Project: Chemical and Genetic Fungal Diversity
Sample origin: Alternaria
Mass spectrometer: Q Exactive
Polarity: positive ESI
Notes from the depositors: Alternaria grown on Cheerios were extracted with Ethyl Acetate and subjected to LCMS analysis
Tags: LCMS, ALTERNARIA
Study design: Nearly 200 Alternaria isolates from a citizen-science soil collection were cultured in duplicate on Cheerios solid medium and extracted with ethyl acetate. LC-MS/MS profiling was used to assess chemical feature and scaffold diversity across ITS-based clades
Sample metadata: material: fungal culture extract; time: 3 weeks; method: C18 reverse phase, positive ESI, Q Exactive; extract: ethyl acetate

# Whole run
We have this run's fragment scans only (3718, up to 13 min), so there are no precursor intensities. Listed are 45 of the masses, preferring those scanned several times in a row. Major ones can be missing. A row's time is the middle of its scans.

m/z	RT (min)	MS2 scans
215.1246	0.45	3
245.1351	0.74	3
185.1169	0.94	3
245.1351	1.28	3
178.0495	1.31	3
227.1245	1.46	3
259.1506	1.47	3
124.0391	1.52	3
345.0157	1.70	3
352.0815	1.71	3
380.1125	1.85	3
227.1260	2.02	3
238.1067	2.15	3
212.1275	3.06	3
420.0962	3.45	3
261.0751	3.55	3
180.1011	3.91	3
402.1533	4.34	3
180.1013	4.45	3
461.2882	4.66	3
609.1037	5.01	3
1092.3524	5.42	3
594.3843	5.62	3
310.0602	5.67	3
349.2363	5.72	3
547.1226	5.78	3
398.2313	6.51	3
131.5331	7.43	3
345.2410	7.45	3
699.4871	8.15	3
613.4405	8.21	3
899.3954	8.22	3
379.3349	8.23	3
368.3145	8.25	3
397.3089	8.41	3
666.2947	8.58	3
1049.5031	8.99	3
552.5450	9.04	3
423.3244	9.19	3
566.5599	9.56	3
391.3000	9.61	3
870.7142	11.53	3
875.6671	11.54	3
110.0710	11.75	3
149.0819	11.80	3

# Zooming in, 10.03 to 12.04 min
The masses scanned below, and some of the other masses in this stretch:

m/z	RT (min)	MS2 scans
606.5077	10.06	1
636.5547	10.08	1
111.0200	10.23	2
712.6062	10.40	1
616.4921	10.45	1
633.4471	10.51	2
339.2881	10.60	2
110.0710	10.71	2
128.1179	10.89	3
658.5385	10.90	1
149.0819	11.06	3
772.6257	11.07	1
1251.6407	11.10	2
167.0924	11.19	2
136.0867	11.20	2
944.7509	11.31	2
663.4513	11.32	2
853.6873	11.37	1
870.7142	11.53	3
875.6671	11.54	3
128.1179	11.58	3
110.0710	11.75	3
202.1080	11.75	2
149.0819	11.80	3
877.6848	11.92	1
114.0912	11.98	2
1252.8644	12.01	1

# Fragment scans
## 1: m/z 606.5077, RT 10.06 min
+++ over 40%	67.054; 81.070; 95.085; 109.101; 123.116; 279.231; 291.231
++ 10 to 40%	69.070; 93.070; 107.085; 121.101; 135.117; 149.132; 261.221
Ion formula probably C37H68NO5+. (p = 0.74).
Peak assignments:
291.231 C19H31O2+
279.231 C18H31O2+
261.221 C18H29O+
149.132 C11H17+
135.117 C10H15+
123.116 C9H15+
121.101 C9H13+
109.101 C8H13+
107.085 C8H11+
95.085 C7H11+
93.070 C7H9+
81.070 C6H9+
69.070 C5H9+
67.054 C5H7+

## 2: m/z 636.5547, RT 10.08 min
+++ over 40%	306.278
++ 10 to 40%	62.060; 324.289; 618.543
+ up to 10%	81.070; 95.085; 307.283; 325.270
Composition C39H74NO5+; not identified further. (p = 1.00).
Peak assignments:
618.543 C39H72NO4+ (loss of H2O)
324.289 C20H38NO2+
306.278 C20H36NO+
95.085 C7H11+
81.070 C6H9+
62.060 C2H8NO+

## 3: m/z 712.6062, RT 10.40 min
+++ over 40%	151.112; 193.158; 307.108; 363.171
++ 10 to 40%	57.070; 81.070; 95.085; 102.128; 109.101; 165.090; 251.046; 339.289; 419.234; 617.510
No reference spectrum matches. No formula scored well. Fragments with one fitting formula: 151.112 C10H15O+, 109.101 C8H13+, 102.128 C6H16N+, 95.085 C7H11+, 81.070 C6H9+, 57.070 C4H9+.

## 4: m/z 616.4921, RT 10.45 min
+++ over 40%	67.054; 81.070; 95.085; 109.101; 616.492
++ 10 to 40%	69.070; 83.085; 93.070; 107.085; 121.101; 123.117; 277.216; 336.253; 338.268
Ion formula probably C38H66NO5+. (p = 0.81).
Peak assignments:
616.492 precursor
338.268 C20H36NO3+
336.253 C20H34NO3+
277.216 C18H29O2+
123.117 C9H15+
121.101 C9H13+
109.101 C8H13+
107.085 C8H11+
95.085 C7H11+
93.070 C7H9+
83.085 C6H11+
81.070 C6H9+
69.070 C5H9+
67.054 C5H7+

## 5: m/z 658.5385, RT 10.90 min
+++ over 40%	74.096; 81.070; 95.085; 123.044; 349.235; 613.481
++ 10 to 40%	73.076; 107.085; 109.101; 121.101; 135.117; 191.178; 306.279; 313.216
Ion formula probably C41H72NO5+. (p = 0.56).
Peak assignments:
613.481 C39H65O5+ (loss of C2H7N)
349.235 C21H33O4+
313.216 C21H29O2+
306.279 C20H36NO+
191.178 C14H23+
135.117 C10H15+
123.044 C7H7O2+
121.101 C9H13+
109.101 C8H13+
107.085 C8H11+
95.085 C7H11+
81.070 C6H9+

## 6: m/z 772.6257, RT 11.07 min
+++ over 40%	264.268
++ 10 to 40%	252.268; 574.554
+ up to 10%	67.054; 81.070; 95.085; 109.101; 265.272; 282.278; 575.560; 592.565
Likely formula C44H85NO9 ([M+H]+, ion C44H86NO9+). (p = 0.99).
Peak assignments:
592.565 C38H74NO3+
574.554 C38H72NO2+
282.278 C18H36NO+
264.268 C18H34N+
252.268 C17H34N+
109.101 C8H13+
95.085 C7H11+
81.070 C6H9+
67.054 C5H7+

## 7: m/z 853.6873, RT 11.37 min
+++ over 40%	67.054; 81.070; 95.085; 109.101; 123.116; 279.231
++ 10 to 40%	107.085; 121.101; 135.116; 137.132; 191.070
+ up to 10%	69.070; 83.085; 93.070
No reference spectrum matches. No formula scored well. Fragments with one fitting formula: 137.132 C10H17+, 135.116 C10H15+, 123.116 C9H15+, 121.101 C9H13+, 109.101 C8H13+, 107.085 C8H11+, 95.085 C7H11+, 93.070 C7H9+, 83.085 C6H11+, 81.070 C6H9+, 69.070 C5H9+, 67.054 C5H7+.

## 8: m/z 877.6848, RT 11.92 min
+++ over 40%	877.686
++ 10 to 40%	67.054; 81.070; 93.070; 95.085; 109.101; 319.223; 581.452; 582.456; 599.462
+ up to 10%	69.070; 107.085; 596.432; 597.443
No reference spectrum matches. No formula scored well. Fragments with one fitting formula: 109.101 C8H13+, 107.085 C8H11+, 95.085 C7H11+, 93.070 C7H9+, 81.070 C6H9+, 69.070 C5H9+, 67.054 C5H7+.

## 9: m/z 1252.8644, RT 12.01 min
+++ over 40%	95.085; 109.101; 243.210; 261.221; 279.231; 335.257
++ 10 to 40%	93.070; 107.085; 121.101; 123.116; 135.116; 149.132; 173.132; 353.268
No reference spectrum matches. No formula scored well. Fragments with one fitting formula: 173.132 C13H17+, 149.132 C11H17+, 135.116 C10H15+, 123.116 C9H15+, 121.101 C9H13+, 109.101 C8H13+, 107.085 C8H11+, 95.085 C7H11+, 93.070 C7H9+.

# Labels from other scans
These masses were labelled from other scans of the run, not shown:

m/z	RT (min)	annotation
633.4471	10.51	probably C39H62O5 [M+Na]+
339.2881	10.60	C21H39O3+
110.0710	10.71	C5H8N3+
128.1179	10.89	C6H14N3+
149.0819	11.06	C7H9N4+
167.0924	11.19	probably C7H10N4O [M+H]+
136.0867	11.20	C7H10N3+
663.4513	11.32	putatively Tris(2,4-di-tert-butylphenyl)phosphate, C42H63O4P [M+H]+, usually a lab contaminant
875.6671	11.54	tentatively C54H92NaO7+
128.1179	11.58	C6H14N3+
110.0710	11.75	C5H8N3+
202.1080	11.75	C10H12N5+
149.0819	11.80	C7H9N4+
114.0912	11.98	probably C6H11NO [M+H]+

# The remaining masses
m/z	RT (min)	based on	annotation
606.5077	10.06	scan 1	tentatively C37H68NO5+
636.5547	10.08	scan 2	C39H74NO5+
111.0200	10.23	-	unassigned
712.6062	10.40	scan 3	unassigned
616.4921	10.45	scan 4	tentatively C38H66NO5+
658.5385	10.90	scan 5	tentatively C41H72NO5+
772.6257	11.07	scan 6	probably C44H85NO9 [M+H]+
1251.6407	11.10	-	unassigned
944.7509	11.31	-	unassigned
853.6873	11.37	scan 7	unassigned
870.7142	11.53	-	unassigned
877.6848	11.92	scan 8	unassigned
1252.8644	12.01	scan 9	unassigned